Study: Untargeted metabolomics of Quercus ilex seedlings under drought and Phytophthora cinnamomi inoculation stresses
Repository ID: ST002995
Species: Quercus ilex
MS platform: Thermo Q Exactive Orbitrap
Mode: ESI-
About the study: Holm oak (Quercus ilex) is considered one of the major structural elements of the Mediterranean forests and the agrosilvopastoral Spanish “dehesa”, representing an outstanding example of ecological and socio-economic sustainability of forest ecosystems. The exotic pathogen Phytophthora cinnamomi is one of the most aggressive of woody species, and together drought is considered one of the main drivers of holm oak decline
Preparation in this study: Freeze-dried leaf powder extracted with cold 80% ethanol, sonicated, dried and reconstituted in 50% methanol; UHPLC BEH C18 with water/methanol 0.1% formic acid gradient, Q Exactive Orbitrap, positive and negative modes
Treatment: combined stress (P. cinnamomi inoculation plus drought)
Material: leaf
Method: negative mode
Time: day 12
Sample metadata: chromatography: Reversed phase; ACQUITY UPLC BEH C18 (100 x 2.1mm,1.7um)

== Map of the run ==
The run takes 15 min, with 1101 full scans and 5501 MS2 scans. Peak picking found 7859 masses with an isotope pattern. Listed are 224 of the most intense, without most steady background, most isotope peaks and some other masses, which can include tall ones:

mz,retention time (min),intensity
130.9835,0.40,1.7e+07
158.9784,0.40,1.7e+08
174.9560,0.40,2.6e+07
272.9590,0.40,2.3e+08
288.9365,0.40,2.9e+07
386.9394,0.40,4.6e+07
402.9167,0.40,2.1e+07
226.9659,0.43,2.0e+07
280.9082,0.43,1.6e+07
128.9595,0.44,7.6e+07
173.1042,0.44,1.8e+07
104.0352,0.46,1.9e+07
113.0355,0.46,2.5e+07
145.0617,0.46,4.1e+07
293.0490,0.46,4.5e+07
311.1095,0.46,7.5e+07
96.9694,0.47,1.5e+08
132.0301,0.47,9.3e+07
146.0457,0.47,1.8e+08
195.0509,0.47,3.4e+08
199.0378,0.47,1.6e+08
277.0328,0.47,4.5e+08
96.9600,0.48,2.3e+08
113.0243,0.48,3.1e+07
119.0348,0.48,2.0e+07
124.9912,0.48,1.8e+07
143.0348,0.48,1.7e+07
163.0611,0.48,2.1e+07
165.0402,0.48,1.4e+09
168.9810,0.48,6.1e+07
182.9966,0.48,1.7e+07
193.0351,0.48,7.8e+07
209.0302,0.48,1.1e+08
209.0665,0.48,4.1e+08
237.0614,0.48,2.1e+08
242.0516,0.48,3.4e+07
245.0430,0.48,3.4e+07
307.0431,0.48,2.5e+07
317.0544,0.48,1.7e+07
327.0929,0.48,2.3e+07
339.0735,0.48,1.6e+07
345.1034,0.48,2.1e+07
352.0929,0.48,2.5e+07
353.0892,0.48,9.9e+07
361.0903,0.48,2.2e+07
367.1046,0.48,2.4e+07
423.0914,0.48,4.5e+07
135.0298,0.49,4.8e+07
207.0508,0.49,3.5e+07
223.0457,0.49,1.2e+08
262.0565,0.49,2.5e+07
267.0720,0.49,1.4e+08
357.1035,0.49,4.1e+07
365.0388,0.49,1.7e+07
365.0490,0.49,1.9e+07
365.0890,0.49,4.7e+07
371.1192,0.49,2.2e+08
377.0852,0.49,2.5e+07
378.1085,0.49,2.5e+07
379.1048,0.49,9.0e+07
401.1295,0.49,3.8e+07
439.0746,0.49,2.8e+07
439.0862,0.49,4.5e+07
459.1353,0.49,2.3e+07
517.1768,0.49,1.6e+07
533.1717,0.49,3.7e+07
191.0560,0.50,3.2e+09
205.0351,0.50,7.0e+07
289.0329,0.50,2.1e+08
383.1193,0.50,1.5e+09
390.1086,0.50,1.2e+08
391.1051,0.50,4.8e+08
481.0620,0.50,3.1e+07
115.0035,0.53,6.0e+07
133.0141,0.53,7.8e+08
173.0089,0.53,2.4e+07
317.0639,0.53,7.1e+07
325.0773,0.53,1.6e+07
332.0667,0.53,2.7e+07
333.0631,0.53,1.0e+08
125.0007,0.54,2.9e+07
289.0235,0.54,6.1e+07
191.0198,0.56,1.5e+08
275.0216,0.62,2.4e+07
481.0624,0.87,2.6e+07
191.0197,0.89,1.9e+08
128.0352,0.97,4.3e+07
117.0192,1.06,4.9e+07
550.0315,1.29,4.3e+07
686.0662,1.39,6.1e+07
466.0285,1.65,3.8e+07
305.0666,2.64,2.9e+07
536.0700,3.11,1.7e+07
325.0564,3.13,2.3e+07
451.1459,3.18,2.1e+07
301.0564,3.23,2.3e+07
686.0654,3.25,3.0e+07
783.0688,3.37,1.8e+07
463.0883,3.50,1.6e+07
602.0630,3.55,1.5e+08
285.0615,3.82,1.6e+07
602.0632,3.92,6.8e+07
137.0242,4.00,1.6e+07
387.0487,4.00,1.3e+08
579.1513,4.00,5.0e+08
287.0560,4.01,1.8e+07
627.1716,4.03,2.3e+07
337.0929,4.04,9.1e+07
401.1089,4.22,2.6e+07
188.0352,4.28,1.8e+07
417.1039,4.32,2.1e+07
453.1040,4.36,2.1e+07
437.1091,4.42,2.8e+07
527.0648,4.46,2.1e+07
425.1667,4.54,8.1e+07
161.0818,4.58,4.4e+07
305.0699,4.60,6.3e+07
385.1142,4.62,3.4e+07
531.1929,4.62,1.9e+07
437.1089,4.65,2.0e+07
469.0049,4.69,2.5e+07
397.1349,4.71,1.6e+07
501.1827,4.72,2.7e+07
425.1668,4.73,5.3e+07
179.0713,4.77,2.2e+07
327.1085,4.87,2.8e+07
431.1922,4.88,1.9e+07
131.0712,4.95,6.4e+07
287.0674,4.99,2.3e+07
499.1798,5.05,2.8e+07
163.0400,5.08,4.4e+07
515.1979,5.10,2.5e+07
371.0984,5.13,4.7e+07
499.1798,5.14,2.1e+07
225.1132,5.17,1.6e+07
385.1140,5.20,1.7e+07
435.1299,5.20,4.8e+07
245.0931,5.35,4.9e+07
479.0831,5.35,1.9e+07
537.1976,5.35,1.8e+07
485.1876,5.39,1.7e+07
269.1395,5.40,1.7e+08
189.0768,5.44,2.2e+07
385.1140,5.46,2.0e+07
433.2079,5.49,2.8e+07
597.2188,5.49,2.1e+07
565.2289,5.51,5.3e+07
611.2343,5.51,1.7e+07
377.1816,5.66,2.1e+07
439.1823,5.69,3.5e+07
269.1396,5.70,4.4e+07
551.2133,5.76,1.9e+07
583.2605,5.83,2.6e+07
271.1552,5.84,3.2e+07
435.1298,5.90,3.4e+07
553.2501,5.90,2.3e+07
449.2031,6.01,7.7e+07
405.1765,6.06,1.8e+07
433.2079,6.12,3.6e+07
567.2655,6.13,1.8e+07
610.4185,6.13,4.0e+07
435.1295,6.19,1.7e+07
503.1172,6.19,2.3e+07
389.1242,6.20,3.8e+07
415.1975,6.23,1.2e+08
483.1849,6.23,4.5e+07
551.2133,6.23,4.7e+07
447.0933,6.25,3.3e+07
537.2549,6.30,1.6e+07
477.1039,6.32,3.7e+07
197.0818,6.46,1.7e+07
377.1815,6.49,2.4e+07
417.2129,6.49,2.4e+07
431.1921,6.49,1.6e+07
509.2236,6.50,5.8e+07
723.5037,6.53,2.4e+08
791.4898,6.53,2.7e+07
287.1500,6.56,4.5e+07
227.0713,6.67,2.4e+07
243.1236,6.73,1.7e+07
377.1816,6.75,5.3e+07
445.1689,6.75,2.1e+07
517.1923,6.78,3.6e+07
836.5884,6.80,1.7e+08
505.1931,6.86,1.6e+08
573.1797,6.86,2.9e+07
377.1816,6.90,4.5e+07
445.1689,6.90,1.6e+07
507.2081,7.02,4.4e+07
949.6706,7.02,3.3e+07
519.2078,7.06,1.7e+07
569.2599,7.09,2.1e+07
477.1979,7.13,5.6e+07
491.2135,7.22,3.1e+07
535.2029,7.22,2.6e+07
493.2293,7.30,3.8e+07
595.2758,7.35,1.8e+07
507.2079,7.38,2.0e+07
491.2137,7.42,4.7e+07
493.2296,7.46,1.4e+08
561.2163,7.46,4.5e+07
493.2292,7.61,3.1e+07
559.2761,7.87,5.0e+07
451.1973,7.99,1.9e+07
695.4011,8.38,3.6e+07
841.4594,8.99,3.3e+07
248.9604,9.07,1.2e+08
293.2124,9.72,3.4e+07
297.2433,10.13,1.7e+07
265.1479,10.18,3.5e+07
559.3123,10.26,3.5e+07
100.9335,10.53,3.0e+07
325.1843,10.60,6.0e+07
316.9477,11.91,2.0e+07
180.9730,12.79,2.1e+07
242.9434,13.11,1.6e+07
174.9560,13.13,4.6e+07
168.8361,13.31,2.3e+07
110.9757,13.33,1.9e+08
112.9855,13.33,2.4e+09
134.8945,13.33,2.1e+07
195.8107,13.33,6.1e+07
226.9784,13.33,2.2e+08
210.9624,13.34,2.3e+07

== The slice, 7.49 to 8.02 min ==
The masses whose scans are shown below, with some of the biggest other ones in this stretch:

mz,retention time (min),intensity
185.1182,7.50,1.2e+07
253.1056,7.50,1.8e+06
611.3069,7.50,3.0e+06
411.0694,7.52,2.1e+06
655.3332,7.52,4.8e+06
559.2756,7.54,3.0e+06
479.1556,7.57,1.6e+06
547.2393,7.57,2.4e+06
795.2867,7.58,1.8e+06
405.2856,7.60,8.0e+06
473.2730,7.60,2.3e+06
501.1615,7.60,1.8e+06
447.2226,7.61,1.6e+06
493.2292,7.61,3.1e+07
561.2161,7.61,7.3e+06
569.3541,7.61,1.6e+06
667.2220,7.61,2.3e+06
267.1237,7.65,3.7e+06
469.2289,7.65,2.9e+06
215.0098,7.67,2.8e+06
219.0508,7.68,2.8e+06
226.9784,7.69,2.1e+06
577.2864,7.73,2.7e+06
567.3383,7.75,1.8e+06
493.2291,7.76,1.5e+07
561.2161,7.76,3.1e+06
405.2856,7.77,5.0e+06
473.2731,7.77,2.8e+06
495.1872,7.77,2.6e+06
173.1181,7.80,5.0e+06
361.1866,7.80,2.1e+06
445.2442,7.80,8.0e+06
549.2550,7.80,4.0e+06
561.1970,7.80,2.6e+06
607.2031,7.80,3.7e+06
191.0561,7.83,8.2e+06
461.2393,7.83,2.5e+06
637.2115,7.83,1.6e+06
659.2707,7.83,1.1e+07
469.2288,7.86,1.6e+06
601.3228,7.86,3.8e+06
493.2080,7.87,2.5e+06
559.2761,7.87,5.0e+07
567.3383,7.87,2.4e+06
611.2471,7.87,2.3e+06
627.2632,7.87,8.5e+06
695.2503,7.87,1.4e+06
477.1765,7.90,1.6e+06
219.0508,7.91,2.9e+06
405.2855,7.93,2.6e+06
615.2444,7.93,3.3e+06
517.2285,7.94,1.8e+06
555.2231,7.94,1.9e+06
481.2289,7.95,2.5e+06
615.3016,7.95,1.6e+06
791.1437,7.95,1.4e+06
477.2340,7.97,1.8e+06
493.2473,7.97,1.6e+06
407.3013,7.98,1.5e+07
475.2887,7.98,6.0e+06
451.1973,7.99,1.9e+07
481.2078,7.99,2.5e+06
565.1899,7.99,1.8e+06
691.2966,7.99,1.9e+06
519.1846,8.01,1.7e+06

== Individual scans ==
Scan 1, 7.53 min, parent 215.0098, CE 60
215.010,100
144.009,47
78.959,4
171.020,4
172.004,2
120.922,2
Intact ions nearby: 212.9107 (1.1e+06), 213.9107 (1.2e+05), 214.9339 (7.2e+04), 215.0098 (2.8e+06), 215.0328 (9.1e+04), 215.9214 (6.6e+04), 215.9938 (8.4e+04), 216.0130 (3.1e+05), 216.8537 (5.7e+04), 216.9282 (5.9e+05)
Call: C10H3N2O4-; most likely C10H4N2O4 as [M-H]-. No structure assigned. Estimated probability 0.99.
Possible structures for C10H4N2O4 [M-H]- (probability):
- pyrrolo[3,4-f]isoindole-1,3,5,7-tetrone, O=c1[nH]c(=O)c2cc3c(=O)[nH]c(=O)c3cc12: 0.49
- pyrrolo[3,4-e]isoindole-1,3,6,8-tetrone, O=c1[nH]c(=O)c2c1ccc1c(=O)[nH]c(=O)c12: 0.11
- 3,5-diiminofuro[3,4-f][2]benzofuran-1,7-dione, N=c1oc(=O)c2cc3c(=O)oc(=N)c3cc12: 0.04
- not listed: 0.36

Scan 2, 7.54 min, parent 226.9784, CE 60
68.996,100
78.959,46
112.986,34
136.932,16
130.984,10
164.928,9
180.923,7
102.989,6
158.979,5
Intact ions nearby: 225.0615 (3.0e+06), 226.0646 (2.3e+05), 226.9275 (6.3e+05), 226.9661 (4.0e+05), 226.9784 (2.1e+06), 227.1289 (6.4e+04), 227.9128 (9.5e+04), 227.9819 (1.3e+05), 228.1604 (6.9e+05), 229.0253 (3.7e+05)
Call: Ion formula C4HF6O4-; adduct and structure open. Estimated probability 0.98. Likely class: Carboxylic acids and derivatives.
Fragment ions:
- 68.996 = CF3-
- 112.986 = C2F3O2-

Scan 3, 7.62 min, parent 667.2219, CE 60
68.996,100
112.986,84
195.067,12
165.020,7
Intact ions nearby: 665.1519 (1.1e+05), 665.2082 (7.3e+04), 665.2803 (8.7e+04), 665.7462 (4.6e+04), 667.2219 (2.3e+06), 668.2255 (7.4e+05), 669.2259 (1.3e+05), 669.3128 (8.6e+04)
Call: Tentative composition C29H40NaO16-. Another ion of the same compound would help confirm this. Estimated probability 0.64.
Fragment ions:
- 68.996 = CH2NaO2-
- 112.986 = C2H2NaO4-
- 165.020 = C8H5O4-
- 195.067 = C10H11O4-

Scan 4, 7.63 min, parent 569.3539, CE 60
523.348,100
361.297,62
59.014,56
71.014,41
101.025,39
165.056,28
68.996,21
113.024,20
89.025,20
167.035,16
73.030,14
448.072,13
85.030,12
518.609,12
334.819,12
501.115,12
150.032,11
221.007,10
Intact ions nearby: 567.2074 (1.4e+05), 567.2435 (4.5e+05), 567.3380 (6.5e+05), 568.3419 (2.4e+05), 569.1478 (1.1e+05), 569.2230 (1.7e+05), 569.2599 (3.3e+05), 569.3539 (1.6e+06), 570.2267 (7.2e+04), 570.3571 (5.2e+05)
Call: Ion formula C27H53O12-; adduct and structure open. Estimated probability 1.00.
Fragment ions:
- 59.014 = C2H3O2-
- 71.014 = C3H3O2-
- 73.030 = C3H5O2-
- 85.030 = C4H5O2-
- 89.025 = C3H5O3-
- 101.025 = C4H5O3-
- 113.024 = C5H5O3-
- 150.032 = C8H6O3-•
- 165.056 = C9H9O3-
- 167.035 = C8H7O4-
- 361.297 = C20H41O5-
- 523.348 = C26H51O10- (loss of CH2O2)

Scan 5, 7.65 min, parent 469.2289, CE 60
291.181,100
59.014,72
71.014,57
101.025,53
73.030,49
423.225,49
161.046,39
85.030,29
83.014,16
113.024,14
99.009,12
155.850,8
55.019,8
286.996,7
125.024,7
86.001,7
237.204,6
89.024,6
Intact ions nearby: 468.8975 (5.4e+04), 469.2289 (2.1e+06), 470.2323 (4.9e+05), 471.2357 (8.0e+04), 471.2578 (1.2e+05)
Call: Level 2: 2-octoxy-6-[[(2S,3R,4S,5R)-3,4,5-trihydroxyoxan-2-yl]oxymethyl]oxane-3,4,5-triol | C19H36O10 | [M+HCOO]- | C(OC1OCC(O)C(O)C1O)C1OC(OCCCCCCCC)C(O)C(O)C1O Stereochemistry is not determined.
Fragment ions:
- 55.019 = C3H3O-
- 59.014 = C2H3O2-
- 71.014 = C3H3O2-
- 73.030 = C3H5O2-
- 83.014 = C4H3O2-
- 85.030 = C4H5O2-
- 89.024 = C3H5O3-
- 99.009 = C4H3O3-
- 101.025 = C4H5O3-
- 113.024 = C5H5O3-
- 125.024 = C6H5O3-
- 161.046 = C6H9O5-
- 291.181 = C14H27O6-
- 423.225 = C19H35O10- (loss of CH2O2)

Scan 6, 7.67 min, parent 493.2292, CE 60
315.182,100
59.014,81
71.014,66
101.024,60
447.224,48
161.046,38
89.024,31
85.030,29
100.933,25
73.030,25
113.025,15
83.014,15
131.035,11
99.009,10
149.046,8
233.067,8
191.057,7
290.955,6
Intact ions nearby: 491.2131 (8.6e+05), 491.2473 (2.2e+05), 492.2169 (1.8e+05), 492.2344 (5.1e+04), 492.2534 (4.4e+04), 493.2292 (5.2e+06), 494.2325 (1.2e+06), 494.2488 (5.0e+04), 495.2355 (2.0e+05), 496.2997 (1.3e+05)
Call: Ion formula C22H37O12-; adduct and structure open. Estimated probability 1.00. Likely class: Prenol lipids.
Fragment ions:
- 59.014 = C2H3O2-
- 71.014 = C3H3O2-
- 73.030 = C3H5O2-
- 83.014 = C4H3O2-
- 85.030 = C4H5O2-
- 89.024 = C3H5O3-
- 99.009 = C4H3O3-
- 101.024 = C4H5O3-
- 113.025 = C5H5O3-
- 131.035 = C5H7O4-
- 149.046 = C5H9O5-
- 161.046 = C6H9O5-
- 191.057 = C7H11O6-
- 233.067 = C9H13O7-
- 315.182 = C16H27O6-
- 447.224 = C21H35O10- (loss of CH2O2)

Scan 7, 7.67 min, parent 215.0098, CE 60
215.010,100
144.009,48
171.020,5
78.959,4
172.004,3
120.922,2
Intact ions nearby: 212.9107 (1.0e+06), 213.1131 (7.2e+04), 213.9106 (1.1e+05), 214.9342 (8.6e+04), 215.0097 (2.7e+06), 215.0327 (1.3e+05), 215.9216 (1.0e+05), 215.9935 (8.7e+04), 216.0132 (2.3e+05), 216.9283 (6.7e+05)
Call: C10H3N2O4-; most likely C10H4N2O4 as [M-H]-. No structure assigned. Estimated probability 0.99.
Possible structures for C10H4N2O4 [M-H]- (probability):
- pyrrolo[3,4-f]isoindole-1,3,5,7-tetrone, O=c1[nH]c(=O)c2cc3c(=O)[nH]c(=O)c3cc12: 0.49
- pyrrolo[3,4-e]isoindole-1,3,6,8-tetrone, O=c1[nH]c(=O)c2c1ccc1c(=O)[nH]c(=O)c12: 0.11
- 3,5-diiminofuro[3,4-f][2]benzofuran-1,7-dione, N=c1oc(=O)c2cc3c(=O)oc(=N)c3cc12: 0.04
- not listed: 0.36

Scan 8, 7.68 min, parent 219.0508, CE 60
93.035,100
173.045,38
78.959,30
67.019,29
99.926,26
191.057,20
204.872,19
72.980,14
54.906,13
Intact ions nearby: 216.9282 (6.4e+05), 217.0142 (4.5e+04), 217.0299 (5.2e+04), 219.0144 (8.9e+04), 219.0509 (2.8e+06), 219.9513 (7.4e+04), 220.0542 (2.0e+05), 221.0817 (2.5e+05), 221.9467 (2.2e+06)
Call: Ion formula C8H11O7-; adduct and structure open. Estimated probability 0.99.
Fragment ions:
- 67.019 = C4H3O-
- 93.035 = C6H5O-
- 173.045 = C7H9O5- (loss of CH2O2)
- 191.057 = C7H11O6- (loss of CO)

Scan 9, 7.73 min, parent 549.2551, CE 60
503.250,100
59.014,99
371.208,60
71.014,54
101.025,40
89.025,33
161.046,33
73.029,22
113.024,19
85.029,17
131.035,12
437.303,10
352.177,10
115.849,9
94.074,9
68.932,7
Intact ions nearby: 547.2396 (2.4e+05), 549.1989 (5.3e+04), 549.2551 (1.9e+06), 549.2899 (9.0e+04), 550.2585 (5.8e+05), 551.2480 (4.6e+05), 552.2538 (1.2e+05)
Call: Level 3: related to the [M+HCOO]- ion of [(1S,5R)-6,6-Dimethylbicyclo[3.1.1]hept-2-en-2-yl]methyl 6-O-alpha-L-arabinopyranosyl-beta-D-glucopyranoside, CC1(C)C2CC=C(COC3OC(COC4OCC(O)C(O)C4O)C(O)C(O)C3O)C1C2, with +C3H6O (+58.0419 Da). Formula C24H40O11, [M+HCOO]-. The formula is firmer than the structure.
Fragment ions:
- 59.014 = C2H3O2-
- 71.014 = C3H3O2-
- 73.029 = C3H5O2-
- 85.029 = C4H5O2-
- 89.025 = C3H5O3-
- 101.025 = C4H5O3-
- 113.024 = C5H5O3-
- 131.035 = C5H7O4-
- 161.046 = C6H9O5-
- 371.208 = C19H31O7-
- 503.250 = C24H39O11- (loss of CH2O2)

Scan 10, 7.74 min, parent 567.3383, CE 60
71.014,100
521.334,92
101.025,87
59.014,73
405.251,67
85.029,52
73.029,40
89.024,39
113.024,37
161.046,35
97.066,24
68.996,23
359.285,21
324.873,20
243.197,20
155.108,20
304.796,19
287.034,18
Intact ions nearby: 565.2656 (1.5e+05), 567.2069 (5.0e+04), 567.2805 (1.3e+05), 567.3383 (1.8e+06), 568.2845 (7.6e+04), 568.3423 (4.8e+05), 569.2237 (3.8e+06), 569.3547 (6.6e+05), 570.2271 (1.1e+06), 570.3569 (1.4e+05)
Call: Ion formula C27H51O12-; adduct and structure open. Estimated probability 1.00.
Fragment ions:
- 59.014 = C2H3O2-
- 71.014 = C3H3O2-
- 73.029 = C3H5O2-
- 85.029 = C4H5O2-
- 89.024 = C3H5O3-
- 97.066 = C6H9O-
- 101.025 = C4H5O3-
- 113.024 = C5H5O3-
- 155.108 = C9H15O2-
- 161.046 = C6H9O5-
- 243.197 = C14H27O3-
- 521.334 = C26H49O10- (loss of CH2O2)

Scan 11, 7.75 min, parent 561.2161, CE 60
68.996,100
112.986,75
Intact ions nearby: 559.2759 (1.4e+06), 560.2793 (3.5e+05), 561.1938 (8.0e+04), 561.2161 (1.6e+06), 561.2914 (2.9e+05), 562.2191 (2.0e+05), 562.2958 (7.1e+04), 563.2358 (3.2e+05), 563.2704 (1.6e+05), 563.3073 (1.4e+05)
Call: Ion formula C23H38NaO14-; adduct and structure open. Another ion of the same compound would help confirm this. Estimated probability 0.90.
Fragment ions:
- 68.996 = CH2NaO2-
- 112.986 = C2H2NaO4-

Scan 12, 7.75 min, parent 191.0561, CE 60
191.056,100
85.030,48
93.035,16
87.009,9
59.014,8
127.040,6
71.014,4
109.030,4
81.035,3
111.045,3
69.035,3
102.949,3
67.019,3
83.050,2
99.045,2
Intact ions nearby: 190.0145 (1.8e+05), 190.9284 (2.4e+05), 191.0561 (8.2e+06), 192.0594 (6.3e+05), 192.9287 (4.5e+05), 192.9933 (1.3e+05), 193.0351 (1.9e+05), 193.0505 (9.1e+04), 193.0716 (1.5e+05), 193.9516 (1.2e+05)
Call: Quinic acid, C7H12O6, [M-H]-, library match (level 2). SMILES O=C(O)C1(O)CC(O)C(O)C(O)C1 Stereochemistry is not determined.
Fragment ions:
- 59.014 = C2H3O2- acetate or sugar cross-ring ion
- 67.019 = C4H3O-
- 69.035 = C4H5O-
- 71.014 = C3H3O2-
- 81.035 = C5H5O-
- 83.050 = C5H7O-
- 85.030 = C4H5O2-
- 87.009 = C3H3O3-
- 93.035 = C6H5O-
- 99.045 = C5H7O2- (loss of C2H4O4)
- 109.030 = C6H5O2-
- 111.045 = C6H7O2- (loss of CH4O4)
- 127.040 = C6H7O3- (loss of CH2O2 + H2O)
- 191.056 = precursor

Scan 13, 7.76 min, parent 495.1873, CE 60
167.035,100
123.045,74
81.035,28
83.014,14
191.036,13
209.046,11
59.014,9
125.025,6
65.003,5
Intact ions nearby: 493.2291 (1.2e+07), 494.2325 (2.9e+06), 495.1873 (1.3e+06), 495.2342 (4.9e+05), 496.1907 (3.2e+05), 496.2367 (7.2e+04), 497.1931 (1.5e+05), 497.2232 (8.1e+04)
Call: C24H31O11-; most likely C24H32O11 as [M-H]-. No structure assigned. Estimated probability 0.99.
Possible structures for C24H32O11 [M-H]- (probability):
- CC(=O)c1c(O)cc(OC2OC(COC(=O)C3=CCC(C(C)(C)O)CC3)C(O)C(O)C2O)cc1O (in silico): 0.16
- not listed: 0.84
Fragment ions:
- 59.014 = C2H3O2-
- 65.003 = C4HO-
- 81.035 = C5H5O-
- 83.014 = C4H3O2-
- 123.045 = C7H7O2-
- 125.025 = C6H5O3-
- 167.035 = C8H7O4-
- 191.036 = C10H7O4-
- 209.046 = C10H9O5-

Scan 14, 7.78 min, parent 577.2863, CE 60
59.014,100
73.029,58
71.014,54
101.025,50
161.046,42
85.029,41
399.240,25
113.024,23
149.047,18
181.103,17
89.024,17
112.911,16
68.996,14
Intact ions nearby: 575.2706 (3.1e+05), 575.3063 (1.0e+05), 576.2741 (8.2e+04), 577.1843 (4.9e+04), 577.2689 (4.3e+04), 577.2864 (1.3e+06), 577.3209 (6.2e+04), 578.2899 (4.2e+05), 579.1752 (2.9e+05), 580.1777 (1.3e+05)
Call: Ion formula C27H45O13-; adduct and structure open. Estimated probability 1.00.
Fragment ions:
- 59.014 = C2H3O2-
- 71.014 = C3H3O2-
- 73.029 = C3H5O2-
- 85.029 = C4H5O2-
- 89.024 = C3H5O3-
- 101.025 = C4H5O3-
- 113.024 = C5H5O3-
- 161.046 = C6H9O5-
- 399.240 = C21H35O7-

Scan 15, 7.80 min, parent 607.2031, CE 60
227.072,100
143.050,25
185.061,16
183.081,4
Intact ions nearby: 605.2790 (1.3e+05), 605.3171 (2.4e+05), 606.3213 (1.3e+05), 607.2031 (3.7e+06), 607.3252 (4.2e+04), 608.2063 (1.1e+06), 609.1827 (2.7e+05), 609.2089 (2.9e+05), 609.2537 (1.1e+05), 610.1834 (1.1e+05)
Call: Tentative composition C29H35O14-. Estimated probability 0.68.
Fragment ions:
- 143.050 = C10H7O-
- 183.081 = C13H11O-
- 185.061 = C12H9O2-
- 227.072 = C14H11O3-

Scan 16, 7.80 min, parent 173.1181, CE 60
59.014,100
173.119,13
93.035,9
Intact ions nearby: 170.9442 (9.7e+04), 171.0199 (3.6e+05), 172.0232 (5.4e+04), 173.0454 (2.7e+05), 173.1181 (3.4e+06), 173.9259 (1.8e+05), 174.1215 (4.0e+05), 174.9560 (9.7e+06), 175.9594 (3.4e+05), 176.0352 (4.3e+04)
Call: Tentative composition C9H17O3-. Estimated probability 0.73.
Fragment ions:
- 59.014 = C2H3O2-
- 93.035 = C6H5O-
- 173.119 = precursor

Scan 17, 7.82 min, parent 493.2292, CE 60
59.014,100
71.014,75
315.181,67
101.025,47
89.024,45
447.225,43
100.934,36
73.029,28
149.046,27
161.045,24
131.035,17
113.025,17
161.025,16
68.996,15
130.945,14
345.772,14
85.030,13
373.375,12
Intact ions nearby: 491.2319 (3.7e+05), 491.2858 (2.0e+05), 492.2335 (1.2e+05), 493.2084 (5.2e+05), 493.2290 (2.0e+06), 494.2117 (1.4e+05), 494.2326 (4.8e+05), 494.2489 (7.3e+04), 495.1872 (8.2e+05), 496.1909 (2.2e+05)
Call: Ion formula C22H37O12-; adduct and structure open. Estimated probability 1.00.
Fragment ions:
- 59.014 = C2H3O2-
- 71.014 = C3H3O2-
- 73.029 = C3H5O2-
- 85.030 = C4H5O2-
- 89.024 = C3H5O3-
- 101.025 = C4H5O3-
- 113.025 = C5H5O3-
- 131.035 = C5H7O4-
- 149.046 = C5H9O5-
- 161.025 = C9H5O3-
- 161.045 = C6H9O5-
- 315.181 = C16H27O6-
- 447.225 = C21H35O10- (loss of CH2O2)

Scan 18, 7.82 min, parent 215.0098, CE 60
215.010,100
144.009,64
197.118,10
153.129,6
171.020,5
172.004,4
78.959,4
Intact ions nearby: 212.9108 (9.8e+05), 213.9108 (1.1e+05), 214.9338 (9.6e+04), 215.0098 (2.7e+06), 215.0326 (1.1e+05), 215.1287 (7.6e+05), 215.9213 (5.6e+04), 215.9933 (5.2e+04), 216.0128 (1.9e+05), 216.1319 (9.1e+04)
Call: C10H3N2O4-; most likely C10H4N2O4 as [M-H]-. No structure assigned. Estimated probability 0.97.
Possible structures for C10H4N2O4 [M-H]- (probability):
- pyrrolo[3,4-f]isoindole-1,3,5,7-tetrone, O=c1[nH]c(=O)c2cc3c(=O)[nH]c(=O)c3cc12: 0.49
- pyrrolo[3,4-e]isoindole-1,3,6,8-tetrone, O=c1[nH]c(=O)c2c1ccc1c(=O)[nH]c(=O)c12: 0.11
- 3,5-diiminofuro[3,4-f][2]benzofuran-1,7-dione, N=c1oc(=O)c2cc3c(=O)oc(=N)c3cc12: 0.04
- not listed: 0.36

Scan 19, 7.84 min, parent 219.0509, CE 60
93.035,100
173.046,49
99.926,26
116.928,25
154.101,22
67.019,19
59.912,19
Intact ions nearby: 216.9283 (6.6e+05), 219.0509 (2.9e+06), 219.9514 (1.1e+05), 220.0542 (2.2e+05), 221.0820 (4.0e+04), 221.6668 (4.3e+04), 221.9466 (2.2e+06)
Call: Ion formula C8H11O7-; adduct and structure open. Estimated probability 1.00.
Fragment ions:
- 67.019 = C4H3O-
- 93.035 = C6H5O-
- 173.046 = C7H9O5- (loss of CH2O2)

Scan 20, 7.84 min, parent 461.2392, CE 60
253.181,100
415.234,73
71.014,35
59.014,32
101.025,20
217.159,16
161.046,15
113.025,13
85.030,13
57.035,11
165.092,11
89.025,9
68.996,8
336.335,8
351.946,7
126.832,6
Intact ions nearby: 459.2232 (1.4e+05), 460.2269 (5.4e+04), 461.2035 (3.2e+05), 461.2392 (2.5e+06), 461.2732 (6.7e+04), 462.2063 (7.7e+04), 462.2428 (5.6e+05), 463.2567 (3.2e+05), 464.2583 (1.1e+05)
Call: Ion formula C22H37O10-; adduct and structure open. Estimated probability 1.00.
Fragment ions:
- 57.035 = C3H5O-
- 59.014 = C2H3O2-
- 71.014 = C3H3O2-
- 85.030 = C4H5O2-
- 89.025 = C3H5O3-
- 101.025 = C4H5O3-
- 113.025 = C5H5O3-
- 161.046 = C6H9O5-
- 165.092 = C10H13O2-
- 217.159 = C15H21O-
- 253.181 = C15H25O3-
- 415.234 = C21H35O8- (loss of CH2O2)

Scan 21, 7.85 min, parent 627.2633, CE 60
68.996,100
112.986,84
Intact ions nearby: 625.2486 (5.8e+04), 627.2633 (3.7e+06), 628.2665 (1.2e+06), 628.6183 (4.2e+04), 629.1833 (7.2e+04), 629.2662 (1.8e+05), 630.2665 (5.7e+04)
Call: Tentative composition C28H44NaO14-. Another ion of the same compound would help confirm this. Estimated probability 0.88.
Fragment ions:
- 68.996 = CH2NaO2-
- 112.986 = C2H2NaO4-

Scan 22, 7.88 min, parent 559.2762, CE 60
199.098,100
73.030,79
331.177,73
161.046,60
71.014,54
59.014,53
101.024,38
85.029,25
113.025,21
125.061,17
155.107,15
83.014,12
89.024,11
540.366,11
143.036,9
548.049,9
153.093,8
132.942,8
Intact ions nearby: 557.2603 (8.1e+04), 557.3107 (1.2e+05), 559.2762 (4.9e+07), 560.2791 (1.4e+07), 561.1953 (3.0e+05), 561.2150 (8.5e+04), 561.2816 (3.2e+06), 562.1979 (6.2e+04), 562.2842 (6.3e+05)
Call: Ion formula C27H43O12-; adduct and structure open. Estimated probability 1.00.
Fragment ions:
- 59.014 = C2H3O2-
- 71.014 = C3H3O2-
- 73.030 = C3H5O2-
- 83.014 = C4H3O2-
- 85.029 = C4H5O2-
- 89.024 = C3H5O3-
- 101.024 = C4H5O3-
- 113.025 = C5H5O3-
- 125.061 = C7H9O2-
- 143.036 = C6H7O4-
- 153.093 = C9H13O2-
- 155.107 = C9H15O2-
- 161.046 = C6H9O5-
- 199.098 = C10H15O4-
- 331.177 = C16H27O7-

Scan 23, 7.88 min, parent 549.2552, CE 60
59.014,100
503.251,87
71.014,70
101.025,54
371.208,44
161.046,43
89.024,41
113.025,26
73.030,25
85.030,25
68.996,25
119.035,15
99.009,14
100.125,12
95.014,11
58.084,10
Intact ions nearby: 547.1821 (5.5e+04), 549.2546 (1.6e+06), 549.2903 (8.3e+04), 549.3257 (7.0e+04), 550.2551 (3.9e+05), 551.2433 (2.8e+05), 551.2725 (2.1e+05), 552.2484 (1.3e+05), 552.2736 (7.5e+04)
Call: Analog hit: Linalyl beta-vicianoside | C=CC(C)(CCC=C(C)C)OC1OC(COC2OCC(O)C(O)C2O)C(O)C(O)C1O | [M+HCOO]- | delta +56.0262 | +C3H4O. So [M+HCOO]- of C24H40O11. The formula is firmer than the structure.
Fragment ions:
- 59.014 = C2H3O2-
- 71.014 = C3H3O2-
- 73.030 = C3H5O2-
- 85.030 = C4H5O2-
- 89.024 = C3H5O3-
- 95.014 = C5H3O2-
- 99.009 = C4H3O3-
- 101.025 = C4H5O3-
- 113.025 = C5H5O3-
- 119.035 = C4H7O4-
- 161.046 = C6H9O5-
- 371.208 = C19H31O7-
- 503.251 = C24H39O11- (loss of CH2O2)

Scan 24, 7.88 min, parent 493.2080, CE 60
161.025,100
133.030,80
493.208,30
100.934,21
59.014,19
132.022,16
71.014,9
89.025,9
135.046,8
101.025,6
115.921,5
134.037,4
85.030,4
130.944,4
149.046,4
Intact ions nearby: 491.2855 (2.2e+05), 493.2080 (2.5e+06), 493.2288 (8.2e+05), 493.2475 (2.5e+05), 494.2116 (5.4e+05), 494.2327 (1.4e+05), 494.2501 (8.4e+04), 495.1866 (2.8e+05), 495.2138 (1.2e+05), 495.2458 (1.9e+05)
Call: C25H33O10-; most likely C25H34O10 as [M-H]-. No structure assigned. Estimated probability 0.96. Likely class: Cinnamic acids and derivatives.
Fragment ions:
- 59.014 = C2H3O2-
- 71.014 = C3H3O2-
- 85.030 = C4H5O2-
- 89.025 = C3H5O3-
- 101.025 = C4H5O3-
- 133.030 = C8H5O2-
- 135.046 = C8H7O2-
- 149.046 = C5H9O5-
- 161.025 = C9H5O3-
- 493.208 = precursor

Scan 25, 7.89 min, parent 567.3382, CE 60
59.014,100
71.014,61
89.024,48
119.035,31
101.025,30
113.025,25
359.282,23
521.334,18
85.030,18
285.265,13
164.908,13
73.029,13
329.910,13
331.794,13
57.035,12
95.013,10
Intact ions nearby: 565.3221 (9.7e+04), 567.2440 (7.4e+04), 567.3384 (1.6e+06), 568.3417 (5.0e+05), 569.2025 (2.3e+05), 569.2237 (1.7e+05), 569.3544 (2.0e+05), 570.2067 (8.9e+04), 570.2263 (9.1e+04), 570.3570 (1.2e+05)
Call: Ion formula C27H51O12-; adduct and structure open. Estimated probability 1.00.
Fragment ions:
- 57.035 = C3H5O-
- 59.014 = C2H3O2-
- 71.014 = C3H3O2-
- 73.029 = C3H5O2-
- 85.030 = C4H5O2-
- 89.024 = C3H5O3-
- 95.013 = C5H3O2-
- 101.025 = C4H5O3-
- 113.025 = C5H5O3-
- 119.035 = C4H7O4-
- 521.334 = C26H49O10- (loss of CH2O2)

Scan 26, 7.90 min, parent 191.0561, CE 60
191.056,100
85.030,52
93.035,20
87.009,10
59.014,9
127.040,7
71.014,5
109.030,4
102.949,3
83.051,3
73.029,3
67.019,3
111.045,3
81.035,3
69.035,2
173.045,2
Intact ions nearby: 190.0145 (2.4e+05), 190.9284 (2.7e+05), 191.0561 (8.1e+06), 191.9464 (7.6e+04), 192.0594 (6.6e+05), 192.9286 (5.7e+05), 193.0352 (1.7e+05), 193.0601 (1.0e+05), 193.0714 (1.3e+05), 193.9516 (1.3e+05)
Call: Putatively Quinic acid (C7H12O6, [M-H]-): O=C(O)C1(O)CC(O)C(O)C(O)C1 A positional isomer or stereoisomer could give the same spectrum.
Fragment ions:
- 59.014 = C2H3O2- acetate or sugar cross-ring ion
- 67.019 = C4H3O-
- 69.035 = C4H5O-
- 71.014 = C3H3O2-
- 73.029 = C3H5O2-
- 81.035 = C5H5O-
- 83.051 = C5H7O-
- 85.030 = C4H5O2-
- 87.009 = C3H3O3-
- 93.035 = C6H5O-
- 109.030 = C6H5O2-
- 111.045 = C6H7O2- (loss of CH4O4)
- 127.040 = C6H7O3- (loss of CH2O2 + H2O)
- 173.045 = C7H9O5- (loss of H2O)
- 191.056 = precursor

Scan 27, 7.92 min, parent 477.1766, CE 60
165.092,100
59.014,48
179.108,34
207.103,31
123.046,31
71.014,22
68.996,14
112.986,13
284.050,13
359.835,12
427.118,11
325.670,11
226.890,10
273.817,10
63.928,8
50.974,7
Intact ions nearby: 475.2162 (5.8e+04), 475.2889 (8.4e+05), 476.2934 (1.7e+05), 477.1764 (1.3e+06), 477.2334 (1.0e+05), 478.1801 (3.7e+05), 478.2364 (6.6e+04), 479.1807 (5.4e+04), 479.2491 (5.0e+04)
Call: Tentative composition C24H29O10-. Estimated probability 0.78.
Fragment ions:
- 59.014 = C2H3O2-
- 71.014 = C3H3O2-
- 123.046 = C7H7O2-
- 165.092 = C10H13O2-
- 179.108 = C11H15O2-
- 207.103 = C12H15O3-

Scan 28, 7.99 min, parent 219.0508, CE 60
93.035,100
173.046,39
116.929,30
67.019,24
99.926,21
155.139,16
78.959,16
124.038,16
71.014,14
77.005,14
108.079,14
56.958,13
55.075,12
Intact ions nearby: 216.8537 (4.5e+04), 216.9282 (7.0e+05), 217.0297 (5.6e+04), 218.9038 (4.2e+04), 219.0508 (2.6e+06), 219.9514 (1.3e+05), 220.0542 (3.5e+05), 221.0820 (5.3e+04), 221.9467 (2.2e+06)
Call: Ion formula C8H11O7-; adduct and structure open. Estimated probability 0.99. Likely class: Organooxygen compounds.
Fragment ions:
- 67.019 = C4H3O-
- 71.014 = C3H3O2-
- 93.035 = C6H5O-
- 173.046 = C7H9O5- (loss of CH2O2)

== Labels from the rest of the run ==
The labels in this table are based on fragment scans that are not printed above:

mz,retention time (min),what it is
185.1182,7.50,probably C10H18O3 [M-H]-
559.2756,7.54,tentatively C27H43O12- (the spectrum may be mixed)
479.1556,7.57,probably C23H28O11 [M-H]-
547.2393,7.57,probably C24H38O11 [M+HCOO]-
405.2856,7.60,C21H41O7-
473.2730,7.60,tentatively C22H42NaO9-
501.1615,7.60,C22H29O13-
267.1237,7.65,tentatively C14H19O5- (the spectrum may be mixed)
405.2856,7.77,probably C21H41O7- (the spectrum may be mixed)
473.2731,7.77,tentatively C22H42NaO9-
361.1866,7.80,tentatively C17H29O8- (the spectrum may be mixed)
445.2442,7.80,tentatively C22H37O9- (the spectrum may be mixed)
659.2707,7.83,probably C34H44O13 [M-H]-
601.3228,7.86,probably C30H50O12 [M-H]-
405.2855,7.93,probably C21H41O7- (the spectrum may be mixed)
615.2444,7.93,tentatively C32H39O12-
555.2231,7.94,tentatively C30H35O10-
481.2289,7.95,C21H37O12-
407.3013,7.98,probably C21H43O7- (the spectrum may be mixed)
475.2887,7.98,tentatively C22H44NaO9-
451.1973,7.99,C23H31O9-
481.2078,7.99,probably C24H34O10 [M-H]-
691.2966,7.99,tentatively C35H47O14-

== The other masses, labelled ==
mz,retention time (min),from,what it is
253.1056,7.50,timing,probably [M-H+HCOONa]- of the molecule that gives 185.1182 (C10H18O3)
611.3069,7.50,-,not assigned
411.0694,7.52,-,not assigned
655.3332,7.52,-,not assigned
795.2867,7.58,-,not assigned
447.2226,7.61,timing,probably [M-H]- of the molecule that gives 493.2292 (C21H36O10)
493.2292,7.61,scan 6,"C22H37O12-, which with 447.2226 and 561.2161 fits [M+HCOO]- of C21H36O10"
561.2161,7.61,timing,probably [M+HCOO+HCOONa]- of the molecule that gives 493.2292 (C21H36O10)
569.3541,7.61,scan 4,C27H53O12-
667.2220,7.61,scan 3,tentatively C29H40NaO16-
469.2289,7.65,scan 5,"putatively 2-octoxy-6-[[(2S,3R,4S,5R)-3,4,5-trihydroxyoxan-2-yl]oxymethyl]oxane-3,4,5-triol or an isomer, C19H36O10 [M+HCOO]-"
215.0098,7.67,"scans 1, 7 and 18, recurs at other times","probably C10H4N2O4 [M-H]- (perhaps background, or a peak's tail)"
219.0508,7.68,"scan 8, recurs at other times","C8H11O7- (perhaps background, or a peak's tail)"
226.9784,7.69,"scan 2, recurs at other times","C4HF6O4- (perhaps background, or a peak's tail)"
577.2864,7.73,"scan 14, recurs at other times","C27H45O13- (perhaps background, or a peak's tail)"
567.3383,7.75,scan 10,C27H51O12-
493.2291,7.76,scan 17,C22H37O12-
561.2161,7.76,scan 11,probably C23H38NaO14-
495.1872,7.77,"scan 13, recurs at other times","probably C24H32O11 [M-H]- (perhaps background, or a peak's tail)"
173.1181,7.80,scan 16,tentatively C9H17O3-
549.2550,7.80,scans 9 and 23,probably C24H40O11 [M+HCOO]-
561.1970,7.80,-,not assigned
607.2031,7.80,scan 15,tentatively C29H35O14-
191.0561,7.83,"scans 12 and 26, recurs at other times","putatively Quinic acid, C7H12O6 [M-H]- (perhaps background, or a peak's tail)"
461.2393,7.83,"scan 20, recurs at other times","C22H37O10- (perhaps background, or a peak's tail)"
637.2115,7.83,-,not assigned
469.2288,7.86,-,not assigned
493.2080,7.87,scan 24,probably C25H34O10 [M-H]-
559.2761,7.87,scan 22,C27H43O12-
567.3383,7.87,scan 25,C27H51O12-
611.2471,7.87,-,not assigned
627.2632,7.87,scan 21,tentatively C28H44NaO14-
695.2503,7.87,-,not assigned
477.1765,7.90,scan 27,tentatively C24H29O10-
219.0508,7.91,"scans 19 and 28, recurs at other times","C8H11O7- (perhaps background, or a peak's tail)"
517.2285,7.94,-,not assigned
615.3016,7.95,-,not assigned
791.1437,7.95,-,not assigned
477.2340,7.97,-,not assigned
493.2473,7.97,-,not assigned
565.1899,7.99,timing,probably [M+CF3COO]- of the molecule that gives 451.1973 (C23H32O9)
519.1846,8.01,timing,probably [M-H+HCOONa]- of the molecule that gives 451.1973 (C23H32O9)

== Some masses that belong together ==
- At 7.50 min, 2 masses probably come from one molecule, C10H18O3: 185.1182 [M-H]- and 253.1056 [M-H+HCOONa]-.
- At 7.61 min, 3 masses probably come from one molecule, C21H36O10: 493.2292 [M+HCOO]-, 447.2226 [M-H]- and 561.2161 [M+HCOO+HCOONa]-.
- At 7.99 min, 3 masses probably come from one molecule, C23H32O9: 451.1973 [M-H]-, 519.1846 [M-H+HCOONa]- and 565.1899 [M+CF3COO]-.